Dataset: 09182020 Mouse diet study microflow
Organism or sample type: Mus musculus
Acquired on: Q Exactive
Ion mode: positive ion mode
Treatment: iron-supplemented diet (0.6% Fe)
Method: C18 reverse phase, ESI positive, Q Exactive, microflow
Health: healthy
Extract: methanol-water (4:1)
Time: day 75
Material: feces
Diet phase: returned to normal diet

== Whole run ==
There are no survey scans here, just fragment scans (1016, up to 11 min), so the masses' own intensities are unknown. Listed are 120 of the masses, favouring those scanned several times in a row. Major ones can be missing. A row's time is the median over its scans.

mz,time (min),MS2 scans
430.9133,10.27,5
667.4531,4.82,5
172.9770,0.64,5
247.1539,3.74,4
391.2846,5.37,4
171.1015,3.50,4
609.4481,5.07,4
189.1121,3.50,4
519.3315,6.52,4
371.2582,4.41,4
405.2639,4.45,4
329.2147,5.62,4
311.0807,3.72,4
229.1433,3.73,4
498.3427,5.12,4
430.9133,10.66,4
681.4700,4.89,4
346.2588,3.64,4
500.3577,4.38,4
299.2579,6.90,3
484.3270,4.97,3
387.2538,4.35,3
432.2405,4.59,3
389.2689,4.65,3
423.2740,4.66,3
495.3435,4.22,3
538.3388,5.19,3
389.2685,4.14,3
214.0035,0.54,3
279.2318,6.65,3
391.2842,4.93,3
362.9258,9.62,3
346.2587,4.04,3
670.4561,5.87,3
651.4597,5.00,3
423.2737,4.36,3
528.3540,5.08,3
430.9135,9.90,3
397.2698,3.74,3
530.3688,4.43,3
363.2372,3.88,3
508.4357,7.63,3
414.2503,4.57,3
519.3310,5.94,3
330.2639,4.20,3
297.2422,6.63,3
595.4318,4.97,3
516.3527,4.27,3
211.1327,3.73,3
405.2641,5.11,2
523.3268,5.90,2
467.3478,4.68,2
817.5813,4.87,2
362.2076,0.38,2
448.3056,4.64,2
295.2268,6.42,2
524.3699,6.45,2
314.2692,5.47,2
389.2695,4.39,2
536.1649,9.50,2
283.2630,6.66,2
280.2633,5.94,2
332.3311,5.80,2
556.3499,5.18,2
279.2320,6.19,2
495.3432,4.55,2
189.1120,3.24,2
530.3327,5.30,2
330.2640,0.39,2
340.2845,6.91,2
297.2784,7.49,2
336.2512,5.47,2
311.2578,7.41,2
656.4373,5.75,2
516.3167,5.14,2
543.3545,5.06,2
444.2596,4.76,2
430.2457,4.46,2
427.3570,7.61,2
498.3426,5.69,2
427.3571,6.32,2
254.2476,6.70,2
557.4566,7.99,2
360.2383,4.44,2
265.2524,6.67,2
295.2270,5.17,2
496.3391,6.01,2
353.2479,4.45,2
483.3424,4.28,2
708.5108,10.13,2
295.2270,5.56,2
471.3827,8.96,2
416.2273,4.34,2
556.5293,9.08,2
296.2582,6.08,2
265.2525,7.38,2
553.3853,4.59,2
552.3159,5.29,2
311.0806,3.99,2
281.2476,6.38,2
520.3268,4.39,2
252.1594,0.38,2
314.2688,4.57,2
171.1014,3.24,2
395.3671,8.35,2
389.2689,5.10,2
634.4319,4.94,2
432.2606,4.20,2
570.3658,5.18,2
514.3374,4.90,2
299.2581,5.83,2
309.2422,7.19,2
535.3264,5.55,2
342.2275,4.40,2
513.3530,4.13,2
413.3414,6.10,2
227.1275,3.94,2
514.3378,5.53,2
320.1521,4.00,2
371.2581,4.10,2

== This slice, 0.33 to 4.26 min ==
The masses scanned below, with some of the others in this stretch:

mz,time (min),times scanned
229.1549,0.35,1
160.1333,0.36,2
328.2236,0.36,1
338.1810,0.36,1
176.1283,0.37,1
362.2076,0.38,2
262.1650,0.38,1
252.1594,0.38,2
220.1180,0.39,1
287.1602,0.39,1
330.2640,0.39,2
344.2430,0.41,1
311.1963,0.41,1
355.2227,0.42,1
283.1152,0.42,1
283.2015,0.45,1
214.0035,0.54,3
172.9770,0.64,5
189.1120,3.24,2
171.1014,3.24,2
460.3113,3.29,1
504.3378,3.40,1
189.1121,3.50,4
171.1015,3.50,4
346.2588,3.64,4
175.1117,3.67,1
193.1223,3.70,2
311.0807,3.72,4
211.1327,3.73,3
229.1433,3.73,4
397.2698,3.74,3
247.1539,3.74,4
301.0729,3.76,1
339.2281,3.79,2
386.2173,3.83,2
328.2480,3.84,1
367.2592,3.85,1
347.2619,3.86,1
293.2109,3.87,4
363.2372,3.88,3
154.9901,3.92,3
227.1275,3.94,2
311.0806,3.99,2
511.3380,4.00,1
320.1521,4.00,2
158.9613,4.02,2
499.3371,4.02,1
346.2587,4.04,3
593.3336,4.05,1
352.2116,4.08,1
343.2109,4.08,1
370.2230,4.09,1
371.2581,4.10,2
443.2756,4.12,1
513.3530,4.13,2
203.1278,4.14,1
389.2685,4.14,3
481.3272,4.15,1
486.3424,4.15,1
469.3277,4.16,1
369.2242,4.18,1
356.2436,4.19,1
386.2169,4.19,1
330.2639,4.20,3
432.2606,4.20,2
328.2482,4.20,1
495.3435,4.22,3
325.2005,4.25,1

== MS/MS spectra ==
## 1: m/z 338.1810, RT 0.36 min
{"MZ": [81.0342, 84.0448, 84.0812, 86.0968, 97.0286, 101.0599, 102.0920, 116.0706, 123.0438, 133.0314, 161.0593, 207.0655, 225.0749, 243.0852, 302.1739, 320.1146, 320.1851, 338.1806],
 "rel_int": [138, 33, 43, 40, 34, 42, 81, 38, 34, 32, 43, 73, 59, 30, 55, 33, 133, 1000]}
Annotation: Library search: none. No formula scored well. Fragments with one fitting formula: 116.0706 C5H10NO2+, 102.0920 C5H12NO+, 101.0599 C5H9O2+, 97.0286 C5H5O2+, 86.0968 C5H12N+, 84.0812 C5H10N+, 84.0448 C4H6NO+, 81.0342 C5H5O+.

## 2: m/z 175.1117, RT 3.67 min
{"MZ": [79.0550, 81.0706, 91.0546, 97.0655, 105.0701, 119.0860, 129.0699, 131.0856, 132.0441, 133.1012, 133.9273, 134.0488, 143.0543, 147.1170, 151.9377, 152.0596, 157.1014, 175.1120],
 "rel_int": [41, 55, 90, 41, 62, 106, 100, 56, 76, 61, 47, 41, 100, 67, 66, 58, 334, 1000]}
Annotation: Ion formula C12H15O+; adduct and structure open. This scan alone may not settle the call. (p = 0.98).
Fragment ions: 79.0550 = C6H7+ loss of C6H8O; 81.0706 = C6H9+ loss of C6H6O; 91.0546 = C7H7+ loss of C5H8O; 97.0655 = C6H9O+ loss of C6H6; 105.0701 = C8H9+ loss of C4H6O; 119.0860 = C9H11+ loss of C3H4O; 129.0699 = C10H9+ loss of C2H6O; 131.0856 = C10H11+ loss of C2H4O; 147.1170 = C11H15+ loss of CO; 157.1014 = C12H13+ loss of H2O; 175.1120 = C12H15O+ (precursor)

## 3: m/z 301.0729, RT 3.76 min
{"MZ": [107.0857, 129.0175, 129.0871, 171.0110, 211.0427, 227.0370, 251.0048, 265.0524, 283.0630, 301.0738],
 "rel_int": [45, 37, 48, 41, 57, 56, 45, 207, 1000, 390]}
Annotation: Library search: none. No formula scored well. Neutral losses: H2O to 283.0630, 2 H2O to 265.0524.

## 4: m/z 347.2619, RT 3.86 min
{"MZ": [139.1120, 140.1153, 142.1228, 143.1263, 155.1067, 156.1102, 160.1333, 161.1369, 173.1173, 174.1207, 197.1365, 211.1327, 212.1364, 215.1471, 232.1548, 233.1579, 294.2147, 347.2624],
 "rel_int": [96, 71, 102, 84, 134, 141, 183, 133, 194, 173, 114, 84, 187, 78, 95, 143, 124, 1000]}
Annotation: Ion formula probably C18H36NO5+. What was isolated is the M+1 isotope of that ion.

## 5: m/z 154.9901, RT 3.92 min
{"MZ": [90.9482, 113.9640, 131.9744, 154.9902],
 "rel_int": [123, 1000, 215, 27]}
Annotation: Likely inorganic or metal-containing ion. (p = 0.80)

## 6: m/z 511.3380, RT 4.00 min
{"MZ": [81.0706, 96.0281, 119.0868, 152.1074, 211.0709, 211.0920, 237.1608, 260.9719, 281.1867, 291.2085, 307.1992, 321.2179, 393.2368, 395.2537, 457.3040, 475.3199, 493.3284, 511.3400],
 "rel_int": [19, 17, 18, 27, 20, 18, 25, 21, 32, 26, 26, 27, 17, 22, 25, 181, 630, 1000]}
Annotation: Ion formula probably C27H47N2O7+. (p = 0.66).
Fragment ions: 152.1074 = C9H14NO+; 281.1867 = C15H25N2O3+; 291.2085 = C17H27N2O2+; 321.2179 = C18H29N2O3+; 493.3284 = C27H45N2O6+ loss of H2O; 511.3400 = C27H47N2O7+ (precursor)

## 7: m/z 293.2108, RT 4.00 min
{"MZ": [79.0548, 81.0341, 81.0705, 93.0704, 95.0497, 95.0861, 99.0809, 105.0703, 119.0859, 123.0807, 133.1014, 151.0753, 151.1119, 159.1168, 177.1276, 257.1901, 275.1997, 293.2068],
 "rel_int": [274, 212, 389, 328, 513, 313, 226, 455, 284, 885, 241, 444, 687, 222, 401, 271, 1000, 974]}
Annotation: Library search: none. No formula scored well. Neutral losses: 2 H2O to 257.1901. Fragments with one fitting formula: 159.1168 C12H15+, 151.1119 C10H15O+, 123.0807 C8H11O+, 119.0859 C9H11+, 105.0703 C8H9+, 99.0809 C6H11O+, 95.0861 C7H11+, 95.0497 C6H7O+, 93.0704 C7H9+, 81.0705 C6H9+, 81.0341 C5H5O+, 79.0548 C6H7+.

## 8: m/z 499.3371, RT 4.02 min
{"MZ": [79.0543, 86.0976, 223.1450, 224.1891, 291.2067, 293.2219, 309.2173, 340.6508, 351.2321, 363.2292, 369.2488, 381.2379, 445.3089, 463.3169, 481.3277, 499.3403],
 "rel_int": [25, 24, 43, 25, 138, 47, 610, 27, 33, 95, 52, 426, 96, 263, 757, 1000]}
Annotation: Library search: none. No formula scored well. Neutral losses: H2O to 481.3277, 2 H2O to 463.3169.

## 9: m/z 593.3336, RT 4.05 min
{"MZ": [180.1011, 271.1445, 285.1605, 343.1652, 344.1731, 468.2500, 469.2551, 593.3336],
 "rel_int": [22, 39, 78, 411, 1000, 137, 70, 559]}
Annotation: Likely formula C33H44N4O6 ([M+H]+, ion C33H45N4O6+). (p = 0.74). Likely class: Tetrapyrroles and derivatives.
Fragment ions: 285.1605 = C17H21N2O2+; 343.1652 = C19H23N2O4+; 344.1731 = C19H24N2O4+•; 468.2500 = C26H34N3O5+; 593.3336 = C33H45N4O6+ (precursor)
Candidates for C33H44N4O6 [M+H]+, with the chance of each: CCC1=C(C)C(Cc2[nH]c(C=C3N=C(CC4NC(=O)C(C)C4CC)C(C)=C3CCC(=O)O)c(CCC(=O)O)c2C)NC1=O (in silico): 16%; none of these: 84%

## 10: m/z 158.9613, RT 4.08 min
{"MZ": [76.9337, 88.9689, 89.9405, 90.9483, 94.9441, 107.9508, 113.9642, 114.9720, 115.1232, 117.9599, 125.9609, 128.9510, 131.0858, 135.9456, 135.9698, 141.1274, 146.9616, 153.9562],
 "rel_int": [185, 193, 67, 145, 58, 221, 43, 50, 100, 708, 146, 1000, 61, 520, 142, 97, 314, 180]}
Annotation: Likely salt cluster ion. (p = 0.80)

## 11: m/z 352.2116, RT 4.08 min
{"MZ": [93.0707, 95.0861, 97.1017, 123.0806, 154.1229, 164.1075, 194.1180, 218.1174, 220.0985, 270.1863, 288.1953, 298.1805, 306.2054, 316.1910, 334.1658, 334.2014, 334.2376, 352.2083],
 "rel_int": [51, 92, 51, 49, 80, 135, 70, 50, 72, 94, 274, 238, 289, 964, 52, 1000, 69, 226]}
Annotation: Ion formula C19H30NO5+; adduct and structure open. (p = 0.99).
Fragment ions: 93.0707 = C7H9+; 95.0861 = C7H11+; 97.1017 = C7H13+; 123.0806 = C8H11O+; 154.1229 = C9H16NO+; 164.1075 = C10H14NO+; 194.1180 = C11H16NO2+; 218.1174 = C13H16NO2+; 270.1863 = C18H24NO+; 298.1805 = C19H24NO2+ loss of 3 H2O; 316.1910 = C19H26NO3+ loss of 2 H2O; 334.2014 = C19H28NO4+ loss of H2O

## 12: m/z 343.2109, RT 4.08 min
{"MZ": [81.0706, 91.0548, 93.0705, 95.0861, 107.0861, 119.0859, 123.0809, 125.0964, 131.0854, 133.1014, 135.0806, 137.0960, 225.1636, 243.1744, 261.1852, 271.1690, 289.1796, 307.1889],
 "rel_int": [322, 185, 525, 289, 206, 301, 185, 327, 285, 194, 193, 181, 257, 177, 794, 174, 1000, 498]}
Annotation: Likely formula C18H30O6 ([M+H]+, ion C18H31O6+). (p = 0.95).
Fragment ions: 81.0706 = C6H9+; 91.0548 = C7H7+; 93.0705 = C7H9+; 95.0861 = C7H11+; 107.0861 = C8H11+; 119.0859 = C9H11+; 123.0809 = C8H11O+; 125.0964 = C8H13O+; 131.0854 = C10H11+; 135.0806 = C9H11O+; 137.0960 = C9H13O+; 225.1636 = C17H21+; 243.1744 = C17H23O+; 261.1852 = C17H25O2+

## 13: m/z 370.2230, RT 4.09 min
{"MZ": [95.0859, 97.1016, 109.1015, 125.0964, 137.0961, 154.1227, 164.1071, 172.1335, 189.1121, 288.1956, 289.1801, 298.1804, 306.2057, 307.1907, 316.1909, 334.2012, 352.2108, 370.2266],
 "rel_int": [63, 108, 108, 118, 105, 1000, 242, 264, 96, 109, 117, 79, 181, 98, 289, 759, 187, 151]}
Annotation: Ion formula C19H32NO6+; adduct and structure open. (p = 0.97).
Fragment ions: 95.0859 = C7H11+; 97.1016 = C7H13+; 109.1015 = C8H13+; 125.0964 = C8H13O+; 137.0961 = C9H13O+; 154.1227 = C9H16NO+; 164.1071 = C10H14NO+; 172.1335 = C9H18NO2+; 189.1121 = C9H17O4+; 289.1801 = C18H25O3+; 298.1804 = C19H24NO2+; 307.1907 = C18H27O4+ loss of CH5NO2; 316.1909 = C19H26NO3+ loss of 3 H2O; 334.2012 = C19H28NO4+ loss of 2 H2O; 370.2266 = C19H32NO6+ (precursor)

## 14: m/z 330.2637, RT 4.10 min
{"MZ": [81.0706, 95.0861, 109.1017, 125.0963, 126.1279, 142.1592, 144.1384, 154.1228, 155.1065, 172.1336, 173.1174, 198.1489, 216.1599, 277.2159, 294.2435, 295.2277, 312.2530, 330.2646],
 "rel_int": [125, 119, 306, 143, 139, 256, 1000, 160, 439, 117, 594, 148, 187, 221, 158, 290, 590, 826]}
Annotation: Ion formula C18H36NO4+; adduct and structure open. (p = 1.00).
Fragment ions: 81.0706 = C6H9+; 95.0861 = C7H11+; 109.1017 = C8H13+; 125.0963 = C8H13O+; 126.1279 = C8H16N+; 142.1592 = C9H20N+; 144.1384 = C8H18NO+; 154.1228 = C9H16NO+; 155.1065 = C9H15O2+; 172.1336 = C9H18NO2+; 173.1174 = C9H17O3+; 198.1489 = C11H20NO2+; 216.1599 = C11H22NO3+; 294.2435 = C18H32NO2+ loss of 2 H2O; 295.2277 = C18H31O3+ loss of H2O + NH3; 330.2646 = C18H36NO4+ (precursor)

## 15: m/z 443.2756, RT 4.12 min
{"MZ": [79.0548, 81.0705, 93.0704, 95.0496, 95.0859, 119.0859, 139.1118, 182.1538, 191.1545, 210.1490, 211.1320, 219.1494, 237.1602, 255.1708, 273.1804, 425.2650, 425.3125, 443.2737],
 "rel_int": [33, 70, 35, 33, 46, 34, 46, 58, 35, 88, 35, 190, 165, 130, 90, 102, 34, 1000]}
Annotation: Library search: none. Tentative formulas, best first: C22H39N2O7+ 0.56. Top candidate: [M+H]+ of C22H38N2O7. Under C22H39N2O7+: assigned product ions: 425.2650 C22H37N2O6+, 255.1708 C13H23N2O3+, 237.1602 C13H21N2O2+, 219.1494 C13H19N2O+, 210.1490 C12H20NO2+, 191.1545 C12H19N2+, 182.1538 C11H20NO+, 139.1118 C9H15O+, 119.0859 C9H11+, 95.0859 C7H11+, 95.0496 C6H7O+, 93.0704 C7H9+, 81.0705 C6H9+, 79.0548 C6H7+.

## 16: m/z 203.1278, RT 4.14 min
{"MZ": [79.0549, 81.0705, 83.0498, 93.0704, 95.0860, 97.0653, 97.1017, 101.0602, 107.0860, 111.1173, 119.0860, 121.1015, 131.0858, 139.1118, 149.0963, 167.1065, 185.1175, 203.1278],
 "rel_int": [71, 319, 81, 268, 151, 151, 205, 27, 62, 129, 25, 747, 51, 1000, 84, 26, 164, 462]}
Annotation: Tentative: Sebacic acid (C10H18O4, [M+H]+), O=C(O)CCCCCCCCC(=O)O, or a close isomer. Shorthand FA 10:1;O2. Class: Lipids and lipid-like molecules > Fatty Acyls.
Fragment ions: 79.0549 = C6H7+; 81.0705 = C6H9+; 83.0498 = C5H7O+; 93.0704 = C7H9+; 95.0860 = C7H11+; 97.0653 = C6H9O+; 97.1017 = C7H13+; 107.0860 = C8H11+; 111.1173 = C8H15+ loss of C2H4O4; 131.0858 = C10H11+; 139.1118 = C9H15O+ loss of CH2O2 + H2O; 149.0963 = C10H13O+ loss of 3 H2O; 203.1278 = C10H19O4+ (precursor)

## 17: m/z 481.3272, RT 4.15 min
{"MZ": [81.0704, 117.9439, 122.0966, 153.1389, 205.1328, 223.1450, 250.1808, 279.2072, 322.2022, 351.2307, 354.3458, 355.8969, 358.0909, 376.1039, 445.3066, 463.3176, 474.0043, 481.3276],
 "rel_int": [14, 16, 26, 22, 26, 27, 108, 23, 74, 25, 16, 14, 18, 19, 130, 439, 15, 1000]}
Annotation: C26H45N2O6+ fits the precursor's mass; [M+H]+ of C26H44N2O6. Structure not assigned.
Fragment ions: 122.0966 = C8H12N+; 153.1389 = C9H17N2+; 223.1450 = C12H19N2O2+; 250.1808 = C15H24NO2+; 279.2072 = C16H27N2O2+; 322.2022 = C18H28NO4+; 445.3066 = C26H41N2O4+ loss of 2 H2O; 463.3176 = C26H43N2O5+ loss of H2O; 481.3276 = C26H45N2O6+ (precursor)

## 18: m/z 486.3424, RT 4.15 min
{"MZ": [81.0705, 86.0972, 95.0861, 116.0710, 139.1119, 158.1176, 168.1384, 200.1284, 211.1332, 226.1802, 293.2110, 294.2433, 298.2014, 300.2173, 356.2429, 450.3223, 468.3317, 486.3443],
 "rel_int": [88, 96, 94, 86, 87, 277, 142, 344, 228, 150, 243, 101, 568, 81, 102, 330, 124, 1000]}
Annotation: Ion formula probably C26H48NO7+. This scan alone may not settle the call. (p = 0.79).
Fragment ions: 81.0705 = C6H9+; 86.0972 = C5H12N+; 95.0861 = C7H11+; 116.0710 = C5H10NO2+; 139.1119 = C9H15O+; 158.1176 = C8H16NO2+; 168.1384 = C10H18NO+; 200.1284 = C10H18NO3+; 211.1332 = C12H19O3+; 226.1802 = C13H24NO2+; 293.2110 = C18H29O3+; 294.2433 = C18H32NO2+; 298.2014 = C16H28NO4+; 300.2173 = C16H30NO4+; 450.3223 = C26H44NO5+ loss of 2 H2O; 468.3317 = C26H46NO6+ loss of H2O; 486.3443 = C26H48NO7+ (precursor)

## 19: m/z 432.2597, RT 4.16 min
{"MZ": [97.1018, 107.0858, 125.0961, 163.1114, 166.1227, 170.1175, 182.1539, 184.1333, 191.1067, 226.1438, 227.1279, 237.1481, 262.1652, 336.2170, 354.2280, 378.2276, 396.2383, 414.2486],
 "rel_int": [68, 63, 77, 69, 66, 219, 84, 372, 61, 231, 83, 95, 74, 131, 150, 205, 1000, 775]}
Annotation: Formula C21H37NO8 ([M+H]+), rings plus double bonds: 4. No structure assigned.
Fragment ions: 97.1018 = C7H13+; 107.0858 = C8H11+; 125.0961 = C8H13O+; 163.1114 = C11H15O+; 166.1227 = C10H16NO+; 170.1175 = C9H16NO2+; 182.1539 = C11H20NO+; 184.1333 = C10H18NO2+; 191.1067 = C12H15O2+; 226.1438 = C12H20NO3+; 227.1279 = C12H19O4+; 262.1652 = C12H24NO5+; 336.2170 = C19H30NO4+; 354.2280 = C19H32NO5+ loss of C2H6O3; 378.2276 = C21H32NO5+ loss of 3 H2O; 396.2383 = C21H34NO6+ loss of 2 H2O; 414.2486 = C21H36NO7+ loss of H2O

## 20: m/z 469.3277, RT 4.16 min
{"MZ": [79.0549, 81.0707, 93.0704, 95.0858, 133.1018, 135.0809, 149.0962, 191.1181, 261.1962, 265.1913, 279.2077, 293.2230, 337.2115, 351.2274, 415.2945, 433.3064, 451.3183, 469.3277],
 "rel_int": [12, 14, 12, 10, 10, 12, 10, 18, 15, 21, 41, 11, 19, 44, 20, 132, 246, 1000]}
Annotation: Ion formula probably C25H45N2O6+. (p = 0.73).
Fragment ions: 79.0549 = C6H7+; 81.0707 = C6H9+; 93.0704 = C7H9+; 95.0858 = C7H11+; 135.0809 = C9H11O+; 149.0962 = C10H13O+; 191.1181 = C11H15N2O+; 261.1962 = C16H25N2O+; 265.1913 = C15H25N2O2+; 279.2077 = C16H27N2O2+; 293.2230 = C17H29N2O2+; 433.3064 = C25H41N2O4+ loss of 2 H2O; 451.3183 = C25H43N2O5+ loss of H2O; 469.3277 = C25H45N2O6+ (precursor)

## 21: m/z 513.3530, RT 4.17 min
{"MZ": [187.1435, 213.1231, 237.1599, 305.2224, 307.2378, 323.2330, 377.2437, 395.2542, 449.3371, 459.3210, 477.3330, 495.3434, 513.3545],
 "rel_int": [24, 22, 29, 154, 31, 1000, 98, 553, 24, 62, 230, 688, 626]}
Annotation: Ion formula probably C27H49N2O7+. (p = 0.66).
Fragment ions: 305.2224 = C18H29N2O2+; 323.2330 = C18H31N2O3+; 395.2542 = C21H35N2O5+; 477.3330 = C27H45N2O5+ loss of 2 H2O; 495.3434 = C27H47N2O6+ loss of H2O; 513.3545 = C27H49N2O7+ (precursor)

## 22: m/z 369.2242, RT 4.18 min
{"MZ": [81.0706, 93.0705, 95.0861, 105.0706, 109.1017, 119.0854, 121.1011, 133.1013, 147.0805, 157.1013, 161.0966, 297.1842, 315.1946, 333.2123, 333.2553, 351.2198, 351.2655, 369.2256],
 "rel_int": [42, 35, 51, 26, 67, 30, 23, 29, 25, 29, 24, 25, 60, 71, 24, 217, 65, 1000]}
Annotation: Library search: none. No formula scored well. Neutral losses: 3 H2O to 315.1946. Fragments with one fitting formula: 157.1013 C12H13+, 119.0854 C9H11+, 109.1017 C8H13+, 105.0706 C8H9+, 95.0861 C7H11+, 93.0705 C7H9+, 81.0706 C6H9+.

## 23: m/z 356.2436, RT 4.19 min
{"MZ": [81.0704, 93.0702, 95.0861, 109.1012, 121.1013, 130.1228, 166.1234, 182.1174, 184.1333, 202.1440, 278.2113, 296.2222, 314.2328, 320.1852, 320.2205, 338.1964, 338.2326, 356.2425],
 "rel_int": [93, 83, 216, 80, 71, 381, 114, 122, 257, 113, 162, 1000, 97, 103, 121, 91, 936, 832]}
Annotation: Ion formula C19H34NO5+; adduct and structure open. (p = 0.99).
Fragment ions: 81.0704 = C6H9+; 93.0702 = C7H9+; 95.0861 = C7H11+; 109.1012 = C8H13+; 130.1228 = C7H16NO+; 166.1234 = C10H16NO+; 182.1174 = C10H16NO2+; 184.1333 = C10H18NO2+; 202.1440 = C10H20NO3+; 278.2113 = C17H28NO2+ loss of C2H6O3; 296.2222 = C17H30NO3+ loss of C2H4O2; 314.2328 = C17H32NO4+ loss of C2H2O; 338.2326 = C19H32NO4+ loss of H2O; 356.2425 = C19H34NO5+ (precursor)

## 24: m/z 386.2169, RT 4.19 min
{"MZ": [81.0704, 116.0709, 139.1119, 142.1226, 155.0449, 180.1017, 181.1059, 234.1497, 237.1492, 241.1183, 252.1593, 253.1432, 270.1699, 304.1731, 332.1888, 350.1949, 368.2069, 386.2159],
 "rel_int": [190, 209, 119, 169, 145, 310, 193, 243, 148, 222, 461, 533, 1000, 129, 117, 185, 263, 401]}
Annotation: Likely formula C19H31NO7 ([M+H]+, ion C19H32NO7+). (p = 0.76).
Fragment ions: 81.0704 = C6H9+; 116.0709 = C5H10NO2+; 139.1119 = C9H15O+; 142.1226 = C8H16NO+; 180.1017 = C10H14NO2+; 234.1497 = C14H20NO2+; 237.1492 = C14H21O3+; 252.1593 = C14H22NO3+; 253.1432 = C14H21O4+; 270.1699 = C14H24NO4+; 368.2069 = C19H30NO6+ loss of H2O; 386.2159 = C19H32NO7+ (precursor)

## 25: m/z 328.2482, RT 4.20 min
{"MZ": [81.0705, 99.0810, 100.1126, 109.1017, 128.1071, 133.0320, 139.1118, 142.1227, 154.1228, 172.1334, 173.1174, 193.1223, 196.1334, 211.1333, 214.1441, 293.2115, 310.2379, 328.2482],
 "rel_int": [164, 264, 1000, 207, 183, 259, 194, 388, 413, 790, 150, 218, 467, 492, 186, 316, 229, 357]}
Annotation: Ion formula C18H34NO4+; adduct and structure open. (p = 0.97).
Fragment ions: 81.0705 = C6H9+; 99.0810 = C6H11O+; 100.1126 = C6H14N+; 109.1017 = C8H13+; 128.1071 = C7H14NO+; 139.1118 = C9H15O+; 142.1227 = C8H16NO+; 154.1228 = C9H16NO+; 172.1334 = C9H18NO2+; 173.1174 = C9H17O3+; 196.1334 = C11H18NO2+; 211.1333 = C12H19O3+; 214.1441 = C11H20NO3+; 293.2115 = C18H29O3+ loss of H2O + NH3; 310.2379 = C18H32NO3+ loss of H2O; 328.2482 = C18H34NO4+ (precursor)

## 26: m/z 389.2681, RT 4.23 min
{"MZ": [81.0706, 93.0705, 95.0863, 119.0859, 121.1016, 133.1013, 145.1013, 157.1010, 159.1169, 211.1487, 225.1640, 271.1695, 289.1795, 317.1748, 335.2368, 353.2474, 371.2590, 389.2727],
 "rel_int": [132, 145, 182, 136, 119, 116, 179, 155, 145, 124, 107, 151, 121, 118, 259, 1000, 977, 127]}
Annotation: Likely formula C24H40O6 ([M+H-2H2O]+, ion C24H37O4+). (p = 0.82). Likely class: Steroids and steroid derivatives.
Fragment ions: 81.0706 = C6H9+; 93.0705 = C7H9+; 95.0863 = C7H11+; 119.0859 = C9H11+; 145.1013 = C11H13+; 157.1010 = C12H13+; 159.1169 = C12H15+; 211.1487 = C16H19+; 225.1640 = C17H21+; 271.1695 = C18H23O2+; 317.1748 = C19H25O4+ loss of C5H12; 335.2368 = C24H31O+ loss of 3 H2O; 353.2474 = C24H33O2+ loss of 2 H2O; 371.2590 = C24H35O3+ loss of H2O; 389.2727 = C24H37O4+ (precursor)
Candidates, with the chance of each: 3beta,7alpha,12alpha-Trihydroxychol-5-en-24-oic Acid, CC(CCC(=O)O)C1CCC2C3C(O)C=C4CC(O)CCC4(C)C3CC(O)C12C as [M+H-H2O]+: 11%; CC(CCC(=O)O)C1CCC2C3C(O)C(O)C4CC(O)CCC4(C)C3CC(O)C12C as [M+H-2H2O]+: 5%; CC(CCC(=O)O)C1CCC2C3C(=O)C(O)C4CC(O)CCC4(C)C3CCC12C as [M+H-H2O]+: 4%; none of these: 80%

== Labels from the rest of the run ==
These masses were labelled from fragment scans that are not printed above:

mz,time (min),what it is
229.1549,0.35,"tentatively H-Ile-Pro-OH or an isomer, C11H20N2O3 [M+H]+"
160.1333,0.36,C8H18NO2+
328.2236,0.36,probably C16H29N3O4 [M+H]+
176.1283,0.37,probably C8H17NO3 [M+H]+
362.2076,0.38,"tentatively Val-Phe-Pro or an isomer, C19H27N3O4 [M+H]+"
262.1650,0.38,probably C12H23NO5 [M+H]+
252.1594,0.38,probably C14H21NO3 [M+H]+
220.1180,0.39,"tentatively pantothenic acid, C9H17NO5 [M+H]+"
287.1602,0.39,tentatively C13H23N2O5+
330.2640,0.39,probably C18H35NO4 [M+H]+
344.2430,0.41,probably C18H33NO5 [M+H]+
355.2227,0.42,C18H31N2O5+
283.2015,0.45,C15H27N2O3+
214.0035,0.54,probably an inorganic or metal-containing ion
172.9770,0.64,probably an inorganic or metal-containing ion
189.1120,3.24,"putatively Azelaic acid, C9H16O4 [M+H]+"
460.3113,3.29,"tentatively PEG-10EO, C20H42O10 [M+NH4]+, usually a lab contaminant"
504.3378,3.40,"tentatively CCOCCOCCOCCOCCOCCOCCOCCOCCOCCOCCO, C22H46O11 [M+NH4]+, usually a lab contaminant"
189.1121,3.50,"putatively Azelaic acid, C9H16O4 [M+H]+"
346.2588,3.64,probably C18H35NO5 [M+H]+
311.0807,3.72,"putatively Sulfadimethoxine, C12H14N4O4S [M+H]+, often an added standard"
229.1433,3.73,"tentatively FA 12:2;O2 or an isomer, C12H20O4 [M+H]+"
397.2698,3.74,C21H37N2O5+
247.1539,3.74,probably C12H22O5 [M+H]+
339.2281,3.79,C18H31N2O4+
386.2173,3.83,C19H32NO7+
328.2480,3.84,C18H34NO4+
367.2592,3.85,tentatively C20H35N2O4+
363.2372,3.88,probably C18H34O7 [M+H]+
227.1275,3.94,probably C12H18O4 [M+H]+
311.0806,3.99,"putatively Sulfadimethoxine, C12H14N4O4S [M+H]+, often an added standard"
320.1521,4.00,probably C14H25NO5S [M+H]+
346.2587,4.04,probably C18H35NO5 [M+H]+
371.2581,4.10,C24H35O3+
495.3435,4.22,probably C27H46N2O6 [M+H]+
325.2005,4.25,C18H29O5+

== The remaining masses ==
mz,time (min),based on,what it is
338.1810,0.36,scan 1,no label
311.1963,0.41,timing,probably [M+H-NH3]+ of the molecule that gives 328.2236 (C16H29N3O4)
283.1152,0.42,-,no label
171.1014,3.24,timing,probably [M+H-H2O]+ of the molecule that gives 189.1120 (putatively Azelaic acid)
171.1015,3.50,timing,probably [M+H-H2O]+ of the molecule that gives 189.1121 (putatively Azelaic acid)
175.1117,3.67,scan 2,probably C12H15O+
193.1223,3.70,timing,probably [M+H-2H2O]+ of the molecule that gives 229.1433 (tentatively FA 12:2;O2 or an isomer)
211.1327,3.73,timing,probably [M+H-H2O]+ of the molecule that gives 229.1433 (tentatively FA 12:2;O2 or an isomer)
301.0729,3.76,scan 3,no label
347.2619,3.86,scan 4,perhaps an isotope peak of C18H36NO5+
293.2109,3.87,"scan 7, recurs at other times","no label (perhaps background, or a peak's tail)"
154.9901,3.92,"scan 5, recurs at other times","probably an inorganic or metal-containing ion (perhaps background, or a peak's tail)"
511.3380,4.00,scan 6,tentatively C27H47N2O7+
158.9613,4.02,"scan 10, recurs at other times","probably a salt cluster ion (perhaps background, or a peak's tail)"
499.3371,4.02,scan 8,no label
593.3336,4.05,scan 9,probably C33H44N4O6 [M+H]+
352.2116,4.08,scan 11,C19H30NO5+
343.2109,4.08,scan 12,probably C18H30O6 [M+H]+
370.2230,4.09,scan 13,C19H32NO6+
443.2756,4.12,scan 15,no label
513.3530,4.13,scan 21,tentatively C27H49N2O7+
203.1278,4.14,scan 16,"tentatively Sebacic acid or an isomer, C10H18O4 [M+H]+"
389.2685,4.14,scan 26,probably C24H40O6 [M+H-2H2O]+
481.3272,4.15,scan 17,probably C26H44N2O6 [M+H]+
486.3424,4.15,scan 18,tentatively C26H48NO7+
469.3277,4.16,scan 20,tentatively C25H45N2O6+
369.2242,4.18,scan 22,no label
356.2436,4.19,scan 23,C19H34NO5+
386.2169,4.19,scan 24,probably C19H31NO7 [M+H]+
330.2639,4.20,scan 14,C18H36NO4+
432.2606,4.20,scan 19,probably C21H37NO8 [M+H]+
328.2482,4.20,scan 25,C18H34NO4+

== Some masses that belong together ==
- At 0.36 min, 2 masses probably come from one molecule, C16H29N3O4: 328.2236 [M+H]+ and 311.1963 [M+H-NH3]+.
- At 3.24 min, 2 masses probably come from one molecule, putatively Azelaic acid (C9H16O4): 189.1120 [M+H]+ and 171.1014 [M+H-H2O]+.
- At 3.50 min, 2 masses probably come from one molecule, putatively Azelaic acid (C9H16O4): 189.1121 [M+H]+ and 171.1015 [M+H-H2O]+.
- At 3.73 min, 3 masses probably come from one molecule, tentatively FA 12:2;O2 or an isomer (C12H20O4): 229.1433 [M+H]+, 211.1327 [M+H-H2O]+ and 193.1223 [M+H-2H2O]+.